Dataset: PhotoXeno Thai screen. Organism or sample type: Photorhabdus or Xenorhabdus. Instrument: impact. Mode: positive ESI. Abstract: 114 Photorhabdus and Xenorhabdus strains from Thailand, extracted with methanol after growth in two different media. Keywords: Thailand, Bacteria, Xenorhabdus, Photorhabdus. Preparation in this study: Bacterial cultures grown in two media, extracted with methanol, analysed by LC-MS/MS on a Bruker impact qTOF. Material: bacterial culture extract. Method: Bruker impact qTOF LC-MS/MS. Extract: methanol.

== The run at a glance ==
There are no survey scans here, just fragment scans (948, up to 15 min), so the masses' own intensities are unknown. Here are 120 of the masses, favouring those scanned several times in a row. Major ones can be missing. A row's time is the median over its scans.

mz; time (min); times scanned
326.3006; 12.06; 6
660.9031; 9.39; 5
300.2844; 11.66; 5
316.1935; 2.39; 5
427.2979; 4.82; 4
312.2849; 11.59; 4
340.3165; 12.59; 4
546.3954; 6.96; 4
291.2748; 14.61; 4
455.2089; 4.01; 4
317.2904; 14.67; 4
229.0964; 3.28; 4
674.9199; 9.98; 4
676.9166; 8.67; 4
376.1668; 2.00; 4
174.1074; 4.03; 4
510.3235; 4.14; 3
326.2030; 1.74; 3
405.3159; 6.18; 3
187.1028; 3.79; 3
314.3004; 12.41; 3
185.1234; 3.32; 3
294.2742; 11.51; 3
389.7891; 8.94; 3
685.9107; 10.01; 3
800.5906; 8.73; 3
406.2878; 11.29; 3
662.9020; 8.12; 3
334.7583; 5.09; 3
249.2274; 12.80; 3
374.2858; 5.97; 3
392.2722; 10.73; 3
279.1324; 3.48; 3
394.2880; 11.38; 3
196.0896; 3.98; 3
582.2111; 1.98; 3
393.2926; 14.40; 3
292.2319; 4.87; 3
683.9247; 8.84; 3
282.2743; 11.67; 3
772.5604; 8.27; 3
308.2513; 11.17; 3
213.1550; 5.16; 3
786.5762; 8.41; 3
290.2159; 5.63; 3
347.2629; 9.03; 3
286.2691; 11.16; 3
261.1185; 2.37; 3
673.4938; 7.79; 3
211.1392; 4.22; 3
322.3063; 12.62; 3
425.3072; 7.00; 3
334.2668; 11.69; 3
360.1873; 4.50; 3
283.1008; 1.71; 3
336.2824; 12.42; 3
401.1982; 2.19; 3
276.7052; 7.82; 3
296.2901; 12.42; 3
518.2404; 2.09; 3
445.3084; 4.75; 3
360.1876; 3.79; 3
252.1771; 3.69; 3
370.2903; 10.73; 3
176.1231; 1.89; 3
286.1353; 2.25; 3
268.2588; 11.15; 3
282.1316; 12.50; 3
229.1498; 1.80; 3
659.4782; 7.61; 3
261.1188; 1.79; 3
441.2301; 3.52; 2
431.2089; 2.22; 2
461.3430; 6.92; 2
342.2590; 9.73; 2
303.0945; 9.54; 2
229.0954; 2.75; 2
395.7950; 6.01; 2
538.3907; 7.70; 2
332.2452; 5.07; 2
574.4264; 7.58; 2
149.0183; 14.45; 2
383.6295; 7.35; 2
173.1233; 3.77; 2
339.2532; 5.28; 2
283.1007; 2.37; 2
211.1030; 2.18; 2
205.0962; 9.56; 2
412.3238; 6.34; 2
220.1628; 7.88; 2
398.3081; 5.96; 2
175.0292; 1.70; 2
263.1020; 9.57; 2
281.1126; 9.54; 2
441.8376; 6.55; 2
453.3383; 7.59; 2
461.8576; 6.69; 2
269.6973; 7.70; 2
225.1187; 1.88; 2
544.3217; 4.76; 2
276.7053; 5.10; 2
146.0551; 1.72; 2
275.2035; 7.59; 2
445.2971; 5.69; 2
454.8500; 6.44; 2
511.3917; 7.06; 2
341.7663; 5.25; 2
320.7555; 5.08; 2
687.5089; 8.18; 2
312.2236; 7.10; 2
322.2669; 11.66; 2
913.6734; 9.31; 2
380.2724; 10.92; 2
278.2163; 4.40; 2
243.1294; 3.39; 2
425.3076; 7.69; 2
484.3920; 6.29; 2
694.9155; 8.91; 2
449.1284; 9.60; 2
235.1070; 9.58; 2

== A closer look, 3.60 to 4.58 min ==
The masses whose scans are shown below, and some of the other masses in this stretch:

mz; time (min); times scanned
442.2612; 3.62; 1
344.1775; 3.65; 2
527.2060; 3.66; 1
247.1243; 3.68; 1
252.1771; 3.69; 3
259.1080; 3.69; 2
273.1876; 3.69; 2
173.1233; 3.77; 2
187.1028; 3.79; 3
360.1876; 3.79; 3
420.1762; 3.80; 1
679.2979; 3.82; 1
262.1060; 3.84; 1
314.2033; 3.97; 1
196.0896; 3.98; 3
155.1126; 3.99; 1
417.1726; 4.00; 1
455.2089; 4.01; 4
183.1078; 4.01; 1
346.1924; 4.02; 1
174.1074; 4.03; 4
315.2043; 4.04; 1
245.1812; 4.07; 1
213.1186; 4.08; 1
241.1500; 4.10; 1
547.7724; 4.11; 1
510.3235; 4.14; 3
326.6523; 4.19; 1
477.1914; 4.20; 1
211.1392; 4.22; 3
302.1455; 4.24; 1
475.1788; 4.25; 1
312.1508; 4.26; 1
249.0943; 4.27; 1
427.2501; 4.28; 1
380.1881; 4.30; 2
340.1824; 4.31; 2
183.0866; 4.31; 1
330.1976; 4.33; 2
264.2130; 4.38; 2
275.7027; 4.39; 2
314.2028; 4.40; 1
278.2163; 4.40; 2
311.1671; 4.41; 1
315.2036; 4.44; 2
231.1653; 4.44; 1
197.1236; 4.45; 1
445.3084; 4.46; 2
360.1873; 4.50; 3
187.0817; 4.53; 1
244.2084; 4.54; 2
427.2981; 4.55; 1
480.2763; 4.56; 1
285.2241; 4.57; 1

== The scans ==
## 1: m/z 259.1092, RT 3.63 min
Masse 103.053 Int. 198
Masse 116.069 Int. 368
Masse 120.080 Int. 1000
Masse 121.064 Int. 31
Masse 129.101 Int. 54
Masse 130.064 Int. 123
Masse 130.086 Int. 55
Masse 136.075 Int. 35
Formula candidates: C11H19N2O3S+ 0.55. Top candidate: [M+H]+ of C11H18N2O3S. If C11H19N2O3S+: fragments: 130.086 C6H12NO2+, 130.064 C9H8N+, 120.080 C8H10N+, 116.069 C5H10NO2+, 103.053 C8H7+.

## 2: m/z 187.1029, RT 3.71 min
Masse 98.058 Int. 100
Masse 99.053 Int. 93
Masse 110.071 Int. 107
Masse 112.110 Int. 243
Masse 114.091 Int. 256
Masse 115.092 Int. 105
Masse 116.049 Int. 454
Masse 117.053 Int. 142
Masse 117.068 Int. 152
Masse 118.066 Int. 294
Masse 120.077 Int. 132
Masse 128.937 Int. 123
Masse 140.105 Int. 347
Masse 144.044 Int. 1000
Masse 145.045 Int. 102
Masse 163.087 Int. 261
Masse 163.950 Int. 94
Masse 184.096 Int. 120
Low-mass fragments fit 112.110 C7H14N+.

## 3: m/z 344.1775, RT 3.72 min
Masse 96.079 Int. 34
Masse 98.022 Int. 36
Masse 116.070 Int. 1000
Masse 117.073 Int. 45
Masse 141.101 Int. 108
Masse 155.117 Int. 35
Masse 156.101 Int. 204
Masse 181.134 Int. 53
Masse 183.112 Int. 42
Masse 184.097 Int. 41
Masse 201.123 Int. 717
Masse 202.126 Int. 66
Likely formula C15H25N3O6 ([M+H]+, ion C15H26N3O6+). Likely class: Carboxylic acids and derivatives.
Structure candidates for C15H25N3O6 [M+H]+, most likely first:
  Asp-Ile-Pro, CCC(C)C(NC(=O)C(N)CC(=O)O)C(=O)N1CCCC1C(=O)O (0.28)
  Asp-Leu-Pro, CC(C)CC(NC(=O)C(N)CC(=O)O)C(=O)N1CCCC1C(=O)O (0.05)
  not listed (0.67)
Peaks:
  201.123: C9H17N2O3+ loss of C6H9NO3
  184.097: C9H14NO3+ loss of C6H12N2O3
  183.112: C9H15N2O2+ loss of C6H11NO4
  181.134: C10H17N2O+ loss of C5H9NO5
  156.101: C8H14NO2+ loss of C7H12N2O4
  141.101: C7H13N2O+
  116.070: C5H10NO2+

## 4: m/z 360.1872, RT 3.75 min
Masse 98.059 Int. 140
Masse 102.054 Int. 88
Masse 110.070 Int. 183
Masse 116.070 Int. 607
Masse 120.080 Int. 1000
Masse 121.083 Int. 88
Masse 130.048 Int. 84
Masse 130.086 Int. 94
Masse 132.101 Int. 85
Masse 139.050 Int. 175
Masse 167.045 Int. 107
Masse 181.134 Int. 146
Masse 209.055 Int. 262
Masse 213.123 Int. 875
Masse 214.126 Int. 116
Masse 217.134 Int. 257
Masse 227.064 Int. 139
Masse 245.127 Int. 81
Likely Phe-Pro-Pro, NC(Cc1ccccc1)C(=O)N1CCCC1C(=O)N1CCCC1C(=O)O or a close isomer (C19H25N3O4, [M+H]+).
Peaks:
  245.127: C14H17N2O2+ loss of C5H9NO2
  217.134: C13H17N2O+ loss of C6H9NO3
  213.123: C10H17N2O3+ loss of C9H9NO
  209.055: C9H9N2O4+ loss of C10H17N
  181.134: C10H17N2O+ loss of C9H9NO3
  167.045: C7H7N2O3+ loss of C12H19NO
  139.050: C6H7N2O2+
  132.101: C6H14NO2+
  130.086: C6H12NO2+
  130.048: C5H8NO3+
  120.080: C8H10N+
  116.070: C5H10NO2+
  110.070: C5H8N3+
  102.054: C4H8NO2+
  98.059: C5H8NO+

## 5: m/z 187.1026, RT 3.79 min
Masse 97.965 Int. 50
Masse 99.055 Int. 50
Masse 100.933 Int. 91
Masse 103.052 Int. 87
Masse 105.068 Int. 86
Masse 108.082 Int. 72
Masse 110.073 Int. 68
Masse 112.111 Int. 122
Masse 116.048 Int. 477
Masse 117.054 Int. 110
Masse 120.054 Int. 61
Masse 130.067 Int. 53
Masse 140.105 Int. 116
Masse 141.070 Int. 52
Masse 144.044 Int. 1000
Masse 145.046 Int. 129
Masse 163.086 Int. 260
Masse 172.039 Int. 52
Low-mass fragments fit 112.111 C7H14N+.

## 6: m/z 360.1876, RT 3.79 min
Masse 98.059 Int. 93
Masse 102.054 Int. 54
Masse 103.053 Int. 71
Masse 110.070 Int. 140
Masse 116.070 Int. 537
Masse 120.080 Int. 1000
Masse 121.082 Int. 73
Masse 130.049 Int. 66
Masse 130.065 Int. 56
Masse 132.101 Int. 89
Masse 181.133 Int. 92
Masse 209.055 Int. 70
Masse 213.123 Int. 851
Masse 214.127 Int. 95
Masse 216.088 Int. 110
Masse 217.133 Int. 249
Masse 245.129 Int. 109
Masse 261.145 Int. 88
Likely Phe-Pro-Pro, NC(Cc1ccccc1)C(=O)N1CCCC1C(=O)N1CCCC1C(=O)O or a close isomer (C19H25N3O4, [M+H]+). Likely class: Polypeptides.
Peaks:
  261.145: C16H21O3+ loss of C3H5N3O
  245.129: C14H17N2O2+ loss of C5H9NO2
  217.133: C13H17N2O+ loss of C6H9NO3
  213.123: C10H17N2O3+ loss of C9H9NO
  209.055: C9H9N2O4+ loss of C10H17N
  181.133: C10H17N2O+ loss of C9H9NO3
  132.101: C6H14NO2+
  130.065: C9H8N+
  130.049: C5H8NO3+
  120.080: C8H10N+
  116.070: C5H10NO2+
  110.070: C5H8N3+
  103.053: C8H7+
  102.054: C4H8NO2+
  98.059: C5H8NO+

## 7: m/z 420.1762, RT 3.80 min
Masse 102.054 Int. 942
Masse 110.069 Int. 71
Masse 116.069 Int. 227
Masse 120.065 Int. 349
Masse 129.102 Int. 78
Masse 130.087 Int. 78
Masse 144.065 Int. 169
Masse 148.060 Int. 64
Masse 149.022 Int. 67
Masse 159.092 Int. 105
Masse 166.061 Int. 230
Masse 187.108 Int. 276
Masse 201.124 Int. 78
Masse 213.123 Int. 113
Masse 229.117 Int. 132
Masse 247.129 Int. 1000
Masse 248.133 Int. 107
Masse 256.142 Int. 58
Formula candidates: C17H30N3O7S+ 0.08. Low-mass fragments fit 116.069 C5H10NO2+, 102.054 C4H8NO2+.

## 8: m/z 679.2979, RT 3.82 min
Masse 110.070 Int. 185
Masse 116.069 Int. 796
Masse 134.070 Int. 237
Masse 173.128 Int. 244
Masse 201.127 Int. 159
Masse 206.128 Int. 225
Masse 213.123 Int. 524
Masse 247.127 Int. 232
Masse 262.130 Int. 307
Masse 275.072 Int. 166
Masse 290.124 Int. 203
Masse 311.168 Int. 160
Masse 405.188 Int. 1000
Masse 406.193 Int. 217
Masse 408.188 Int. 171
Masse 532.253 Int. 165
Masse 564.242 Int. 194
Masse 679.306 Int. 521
Best ion formula, uncertain: C29H43N8O11+.
Peaks:
  679.306: precursor
  213.123: C10H17N2O3+
  206.128: C11H16N3O+
  201.127: C14H17O+
  173.128: C8H17N2O2+
  134.070: C7H8N3+
  116.069: C5H10NO2+
  110.070: C5H8N3+

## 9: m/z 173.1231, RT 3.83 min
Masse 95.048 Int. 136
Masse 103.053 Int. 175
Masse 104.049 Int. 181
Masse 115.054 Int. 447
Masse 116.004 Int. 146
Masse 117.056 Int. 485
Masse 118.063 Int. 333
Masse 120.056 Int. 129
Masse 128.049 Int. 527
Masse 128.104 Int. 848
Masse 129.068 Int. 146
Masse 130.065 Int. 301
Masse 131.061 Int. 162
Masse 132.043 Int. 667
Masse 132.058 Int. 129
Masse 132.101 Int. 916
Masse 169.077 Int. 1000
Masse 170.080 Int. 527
Not annotated.

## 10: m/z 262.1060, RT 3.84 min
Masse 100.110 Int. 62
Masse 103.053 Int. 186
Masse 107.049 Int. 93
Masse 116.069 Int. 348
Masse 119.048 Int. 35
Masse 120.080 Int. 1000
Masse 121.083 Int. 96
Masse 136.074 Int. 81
Low-mass fragments fit 116.069 C5H10NO2+, 100.110 C6H14N+.

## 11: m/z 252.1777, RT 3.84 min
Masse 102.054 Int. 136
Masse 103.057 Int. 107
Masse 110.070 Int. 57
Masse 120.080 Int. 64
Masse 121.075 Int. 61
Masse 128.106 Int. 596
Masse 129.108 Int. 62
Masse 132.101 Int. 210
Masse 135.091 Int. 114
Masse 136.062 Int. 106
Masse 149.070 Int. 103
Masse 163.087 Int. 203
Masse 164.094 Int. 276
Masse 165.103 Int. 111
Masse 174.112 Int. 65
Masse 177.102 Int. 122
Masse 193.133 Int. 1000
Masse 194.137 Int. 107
Not annotated.

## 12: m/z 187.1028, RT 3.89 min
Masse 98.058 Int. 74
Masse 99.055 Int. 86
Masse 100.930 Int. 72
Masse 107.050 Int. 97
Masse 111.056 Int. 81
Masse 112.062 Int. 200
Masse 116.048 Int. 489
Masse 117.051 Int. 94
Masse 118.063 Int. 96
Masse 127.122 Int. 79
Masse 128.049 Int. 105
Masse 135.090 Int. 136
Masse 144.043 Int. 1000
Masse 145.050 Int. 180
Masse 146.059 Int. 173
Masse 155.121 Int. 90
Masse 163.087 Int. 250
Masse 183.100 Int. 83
No annotation.

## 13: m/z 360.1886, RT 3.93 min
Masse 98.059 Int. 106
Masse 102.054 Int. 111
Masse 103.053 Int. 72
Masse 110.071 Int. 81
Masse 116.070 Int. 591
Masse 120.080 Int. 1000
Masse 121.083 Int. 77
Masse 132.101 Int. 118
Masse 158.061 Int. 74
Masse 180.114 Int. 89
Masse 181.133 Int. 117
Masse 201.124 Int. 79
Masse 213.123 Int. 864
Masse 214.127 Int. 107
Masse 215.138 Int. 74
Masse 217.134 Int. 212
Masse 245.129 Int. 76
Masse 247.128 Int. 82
Likely Phe-Pro-Pro, NC(Cc1ccccc1)C(=O)N1CCCC1C(=O)N1CCCC1C(=O)O or a close isomer (C19H25N3O4, [M+H]+). Likely class: Polypeptides.
Peaks:
  245.129: C14H17N2O2+ loss of C5H9NO2
  217.134: C13H17N2O+ loss of C6H9NO3
  215.138: C10H19N2O3+ loss of C9H7NO
  213.123: C10H17N2O3+ loss of C9H9NO
  181.133: C10H17N2O+ loss of C9H9NO3
  158.061: C10H8NO+
  132.101: C6H14NO2+
  120.080: C8H10N+
  116.070: C5H10NO2+
  110.071: C5H8N3+
  103.053: C8H7+
  102.054: C4H8NO2+
  98.059: C5H8NO+

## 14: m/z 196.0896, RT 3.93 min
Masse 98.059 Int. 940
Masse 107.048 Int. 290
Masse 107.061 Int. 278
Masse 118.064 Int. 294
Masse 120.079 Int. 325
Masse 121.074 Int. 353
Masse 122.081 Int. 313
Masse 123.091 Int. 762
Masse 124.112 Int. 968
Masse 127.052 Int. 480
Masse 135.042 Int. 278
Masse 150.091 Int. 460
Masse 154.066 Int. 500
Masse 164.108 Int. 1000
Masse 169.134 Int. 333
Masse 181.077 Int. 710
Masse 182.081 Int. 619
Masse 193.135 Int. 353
No confident match or formula.

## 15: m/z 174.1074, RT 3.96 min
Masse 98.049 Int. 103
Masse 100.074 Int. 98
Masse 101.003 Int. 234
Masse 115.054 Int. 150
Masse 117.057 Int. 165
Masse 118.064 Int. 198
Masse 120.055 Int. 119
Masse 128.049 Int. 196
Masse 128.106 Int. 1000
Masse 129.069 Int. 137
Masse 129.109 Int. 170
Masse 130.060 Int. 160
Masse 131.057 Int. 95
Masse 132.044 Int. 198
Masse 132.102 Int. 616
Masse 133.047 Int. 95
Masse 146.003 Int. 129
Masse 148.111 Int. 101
Not annotated.

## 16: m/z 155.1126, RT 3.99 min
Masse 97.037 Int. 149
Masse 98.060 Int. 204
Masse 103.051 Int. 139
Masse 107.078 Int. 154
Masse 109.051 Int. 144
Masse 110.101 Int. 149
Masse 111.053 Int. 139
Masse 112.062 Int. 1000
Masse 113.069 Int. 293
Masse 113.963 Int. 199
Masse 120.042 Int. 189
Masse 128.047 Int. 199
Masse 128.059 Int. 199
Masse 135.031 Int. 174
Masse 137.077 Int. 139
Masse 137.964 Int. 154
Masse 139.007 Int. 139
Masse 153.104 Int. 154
Unknown.

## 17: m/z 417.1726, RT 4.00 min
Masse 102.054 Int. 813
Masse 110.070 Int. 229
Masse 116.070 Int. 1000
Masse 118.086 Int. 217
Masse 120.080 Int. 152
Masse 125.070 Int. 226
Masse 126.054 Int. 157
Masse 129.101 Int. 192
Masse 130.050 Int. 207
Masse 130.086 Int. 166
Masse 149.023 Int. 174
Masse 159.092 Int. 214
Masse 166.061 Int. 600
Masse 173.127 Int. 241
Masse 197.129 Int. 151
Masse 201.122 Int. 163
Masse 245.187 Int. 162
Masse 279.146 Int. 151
Best ion formula, uncertain: C20H25N4O6+.
Peaks:
  245.187: C17H25O+ loss of C3N4O5
  201.122: C9H17N2O3+
  197.129: C10H17N2O2+
  173.127: C8H17N2O2+
  159.092: C10H11N2+
  149.023: C8H5O3+
  130.086: C6H12NO2+
  130.050: C5H8NO3+
  126.054: C6H8NO2+
  125.070: C6H9N2O+
  120.080: C8H10N+
  118.086: C5H12NO2+
  116.070: C5H10NO2+
  110.070: C5H8N3+
  102.054: C4H8NO2+

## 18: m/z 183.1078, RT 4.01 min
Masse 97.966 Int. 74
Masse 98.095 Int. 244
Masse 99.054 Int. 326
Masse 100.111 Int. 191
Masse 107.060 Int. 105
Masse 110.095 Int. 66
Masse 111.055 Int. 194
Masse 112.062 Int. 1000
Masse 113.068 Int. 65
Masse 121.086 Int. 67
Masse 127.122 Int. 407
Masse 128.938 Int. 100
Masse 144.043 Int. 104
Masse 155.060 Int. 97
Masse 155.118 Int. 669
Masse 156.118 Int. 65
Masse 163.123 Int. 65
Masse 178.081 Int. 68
Low-mass fragments fit 127.122 C7H15N2+, 100.111 C6H14N+, 98.095 C6H12N+.

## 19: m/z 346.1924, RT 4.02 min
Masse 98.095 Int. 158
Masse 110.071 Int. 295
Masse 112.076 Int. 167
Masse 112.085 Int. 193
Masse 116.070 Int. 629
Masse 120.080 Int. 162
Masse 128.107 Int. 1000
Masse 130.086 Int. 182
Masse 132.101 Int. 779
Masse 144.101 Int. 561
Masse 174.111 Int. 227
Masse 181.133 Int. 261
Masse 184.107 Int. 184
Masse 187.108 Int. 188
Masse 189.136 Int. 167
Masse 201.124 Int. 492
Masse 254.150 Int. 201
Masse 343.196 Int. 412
Low-mass fragments fit 116.070 C5H10NO2+, 98.095 C6H12N+.

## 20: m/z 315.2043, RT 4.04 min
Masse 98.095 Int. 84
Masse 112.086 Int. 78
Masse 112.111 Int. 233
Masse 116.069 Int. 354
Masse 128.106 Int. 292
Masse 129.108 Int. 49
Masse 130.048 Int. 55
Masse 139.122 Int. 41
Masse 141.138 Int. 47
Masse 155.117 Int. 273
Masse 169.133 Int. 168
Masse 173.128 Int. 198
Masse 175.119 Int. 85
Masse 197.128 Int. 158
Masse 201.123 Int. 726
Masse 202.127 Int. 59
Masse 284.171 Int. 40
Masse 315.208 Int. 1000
Low-mass fragments fit 141.138 C8H17N2+, 116.069 C5H10NO2+, 112.111 C7H14N+, 98.095 C6H12N+.

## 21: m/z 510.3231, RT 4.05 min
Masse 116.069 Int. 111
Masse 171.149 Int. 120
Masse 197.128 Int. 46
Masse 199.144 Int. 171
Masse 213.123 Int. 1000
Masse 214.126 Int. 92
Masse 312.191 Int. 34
Likely CC(C)C(N)C(=O)NC(C(=O)NC(C(=O)N1CCCC1C(=O)N1CCCC1C(=O)O)C(C)C)C(C)C or a close isomer (C25H43N5O6, [M+H]+). Likely class: Polypeptides.
Peaks:
  213.123: C10H17N2O3+
  199.144: C10H19N2O2+
  197.128: C10H17N2O2+
  171.149: C9H19N2O+
  116.069: C5H10NO2+

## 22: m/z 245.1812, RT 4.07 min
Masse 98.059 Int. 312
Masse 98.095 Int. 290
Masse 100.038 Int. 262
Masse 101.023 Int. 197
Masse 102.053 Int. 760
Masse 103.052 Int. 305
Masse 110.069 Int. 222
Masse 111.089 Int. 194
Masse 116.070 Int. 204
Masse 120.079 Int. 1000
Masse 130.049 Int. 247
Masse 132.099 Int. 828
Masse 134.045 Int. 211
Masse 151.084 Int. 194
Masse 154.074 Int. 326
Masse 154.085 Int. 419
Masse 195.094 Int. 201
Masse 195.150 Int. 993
Not annotated.

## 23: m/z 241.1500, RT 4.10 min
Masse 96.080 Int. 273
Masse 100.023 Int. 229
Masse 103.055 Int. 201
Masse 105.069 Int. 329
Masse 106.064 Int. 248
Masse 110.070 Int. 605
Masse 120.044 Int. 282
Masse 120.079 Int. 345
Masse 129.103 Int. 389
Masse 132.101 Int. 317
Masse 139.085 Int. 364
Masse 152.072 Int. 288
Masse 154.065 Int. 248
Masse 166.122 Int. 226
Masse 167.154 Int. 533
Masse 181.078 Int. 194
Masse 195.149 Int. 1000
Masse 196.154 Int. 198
No confident match or formula.

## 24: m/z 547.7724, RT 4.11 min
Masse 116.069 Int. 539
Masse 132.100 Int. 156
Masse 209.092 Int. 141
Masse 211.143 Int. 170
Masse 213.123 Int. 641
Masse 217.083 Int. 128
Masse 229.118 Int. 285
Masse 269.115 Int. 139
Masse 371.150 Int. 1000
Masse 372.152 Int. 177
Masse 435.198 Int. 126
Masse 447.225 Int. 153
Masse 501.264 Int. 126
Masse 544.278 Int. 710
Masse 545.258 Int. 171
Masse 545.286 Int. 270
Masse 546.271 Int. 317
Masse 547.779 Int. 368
Low-mass fragments fit 116.069 C5H10NO2+.

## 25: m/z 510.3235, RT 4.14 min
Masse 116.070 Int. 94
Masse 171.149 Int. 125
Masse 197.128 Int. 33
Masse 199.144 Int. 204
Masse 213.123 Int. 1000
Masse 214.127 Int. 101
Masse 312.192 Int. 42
Likely CC(C)C(N)C(=O)NC(C(=O)NC(C(=O)N1CCCC1C(=O)N1CCCC1C(=O)O)C(C)C)C(C)C or a close isomer (C25H43N5O6, [M+H]+).
Peaks:
  312.192: C15H26N3O4+ loss of C10H18N2O2
  213.123: C10H17N2O3+
  199.144: C10H19N2O2+
  171.149: C9H19N2O+
  116.070: C5H10NO2+

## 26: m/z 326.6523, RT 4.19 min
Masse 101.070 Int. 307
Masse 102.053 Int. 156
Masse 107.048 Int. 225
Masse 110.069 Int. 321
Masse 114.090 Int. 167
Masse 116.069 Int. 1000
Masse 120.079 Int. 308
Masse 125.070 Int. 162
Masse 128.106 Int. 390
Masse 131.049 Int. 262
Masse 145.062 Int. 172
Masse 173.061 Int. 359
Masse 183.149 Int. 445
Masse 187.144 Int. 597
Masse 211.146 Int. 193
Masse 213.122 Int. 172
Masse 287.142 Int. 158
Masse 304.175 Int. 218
Low-mass fragments fit 116.069 C5H10NO2+, 102.053 C4H8NO2+, 101.070 C4H9N2O+.

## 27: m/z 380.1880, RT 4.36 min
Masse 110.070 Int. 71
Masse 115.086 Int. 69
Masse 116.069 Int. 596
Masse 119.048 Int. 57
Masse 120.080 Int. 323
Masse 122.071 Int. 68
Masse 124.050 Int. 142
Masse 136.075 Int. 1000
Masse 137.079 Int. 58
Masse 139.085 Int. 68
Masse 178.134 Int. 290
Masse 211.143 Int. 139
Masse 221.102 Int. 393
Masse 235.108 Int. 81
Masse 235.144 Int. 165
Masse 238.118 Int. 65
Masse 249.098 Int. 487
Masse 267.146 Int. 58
Low-mass fragments fit 116.069 C5H10NO2+, 115.086 C5H11N2O+.

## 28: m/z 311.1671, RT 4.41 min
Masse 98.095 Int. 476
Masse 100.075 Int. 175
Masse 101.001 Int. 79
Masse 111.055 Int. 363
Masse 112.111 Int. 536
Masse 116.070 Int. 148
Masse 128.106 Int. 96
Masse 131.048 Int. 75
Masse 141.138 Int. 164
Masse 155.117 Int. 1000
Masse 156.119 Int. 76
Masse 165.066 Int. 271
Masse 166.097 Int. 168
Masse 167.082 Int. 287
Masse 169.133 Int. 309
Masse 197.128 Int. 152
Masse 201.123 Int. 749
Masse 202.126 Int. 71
Low-mass fragments fit 141.138 C8H17N2+, 116.070 C5H10NO2+, 112.111 C7H14N+, 98.095 C6H12N+.

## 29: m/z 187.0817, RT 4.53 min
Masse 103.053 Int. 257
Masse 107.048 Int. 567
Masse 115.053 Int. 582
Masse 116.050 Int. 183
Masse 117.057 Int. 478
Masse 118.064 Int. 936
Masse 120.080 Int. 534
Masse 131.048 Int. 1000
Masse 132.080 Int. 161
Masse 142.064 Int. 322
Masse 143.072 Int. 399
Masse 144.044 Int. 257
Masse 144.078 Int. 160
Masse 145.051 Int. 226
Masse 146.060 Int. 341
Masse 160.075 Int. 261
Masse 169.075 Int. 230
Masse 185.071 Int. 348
No annotation.

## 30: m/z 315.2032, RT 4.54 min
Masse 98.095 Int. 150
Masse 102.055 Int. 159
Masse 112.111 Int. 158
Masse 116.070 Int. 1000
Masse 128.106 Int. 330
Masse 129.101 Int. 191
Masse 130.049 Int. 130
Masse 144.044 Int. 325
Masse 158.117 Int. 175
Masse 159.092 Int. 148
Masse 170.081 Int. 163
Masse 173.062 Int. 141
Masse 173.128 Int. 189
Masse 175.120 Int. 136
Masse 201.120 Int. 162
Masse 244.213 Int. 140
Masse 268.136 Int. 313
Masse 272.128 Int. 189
Low-mass fragments fit 116.070 C5H10NO2+, 112.111 C7H14N+, 102.055 C4H8NO2+, 98.095 C6H12N+.

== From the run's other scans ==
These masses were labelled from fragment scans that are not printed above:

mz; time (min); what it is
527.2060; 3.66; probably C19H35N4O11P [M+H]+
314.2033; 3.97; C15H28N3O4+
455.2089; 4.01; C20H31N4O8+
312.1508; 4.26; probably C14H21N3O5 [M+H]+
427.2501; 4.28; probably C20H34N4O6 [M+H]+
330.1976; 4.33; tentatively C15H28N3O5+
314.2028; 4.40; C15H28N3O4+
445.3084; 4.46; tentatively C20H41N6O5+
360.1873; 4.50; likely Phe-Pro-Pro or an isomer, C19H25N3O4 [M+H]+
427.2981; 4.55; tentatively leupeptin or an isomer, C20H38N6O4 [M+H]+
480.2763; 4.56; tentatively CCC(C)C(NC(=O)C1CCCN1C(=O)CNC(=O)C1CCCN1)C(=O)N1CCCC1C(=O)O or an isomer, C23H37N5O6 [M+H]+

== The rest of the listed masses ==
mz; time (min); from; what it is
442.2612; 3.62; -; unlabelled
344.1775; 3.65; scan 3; probably C15H25N3O6 [M+H]+
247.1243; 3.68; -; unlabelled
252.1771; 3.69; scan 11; unlabelled
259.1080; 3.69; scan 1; unlabelled
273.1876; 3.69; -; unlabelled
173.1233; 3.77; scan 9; unlabelled
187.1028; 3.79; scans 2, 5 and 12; unlabelled
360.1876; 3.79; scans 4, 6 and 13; likely Phe-Pro-Pro or an isomer, C19H25N3O4 [M+H]+
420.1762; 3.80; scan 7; unlabelled
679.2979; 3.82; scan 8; tentatively C29H43N8O11+
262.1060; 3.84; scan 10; unlabelled
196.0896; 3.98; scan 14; unlabelled
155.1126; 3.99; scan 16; unlabelled
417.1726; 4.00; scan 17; tentatively C20H25N4O6+
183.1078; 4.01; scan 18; unlabelled
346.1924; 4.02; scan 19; unlabelled
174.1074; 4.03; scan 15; unlabelled
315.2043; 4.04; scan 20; unlabelled
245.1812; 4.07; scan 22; unlabelled
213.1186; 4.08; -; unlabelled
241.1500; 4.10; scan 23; unlabelled
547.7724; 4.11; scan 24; unlabelled
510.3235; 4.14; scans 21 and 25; likely CC(C)C(N)C(=O)NC(C(=O)NC(C(=O)N1CCCC1C(=O)N1CCCC1C(=O)O)C(C)C)C(C)C or an isomer, C25H43N5O6 [M+H]+
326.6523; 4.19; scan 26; unlabelled
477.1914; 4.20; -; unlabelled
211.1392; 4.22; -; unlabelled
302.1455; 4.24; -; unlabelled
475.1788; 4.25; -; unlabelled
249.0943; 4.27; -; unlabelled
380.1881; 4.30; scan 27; unlabelled
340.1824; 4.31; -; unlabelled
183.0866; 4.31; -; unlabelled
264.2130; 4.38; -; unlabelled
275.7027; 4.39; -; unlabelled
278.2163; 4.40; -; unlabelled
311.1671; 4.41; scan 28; unlabelled
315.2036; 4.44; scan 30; unlabelled
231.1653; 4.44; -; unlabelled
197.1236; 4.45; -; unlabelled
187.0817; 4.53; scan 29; unlabelled
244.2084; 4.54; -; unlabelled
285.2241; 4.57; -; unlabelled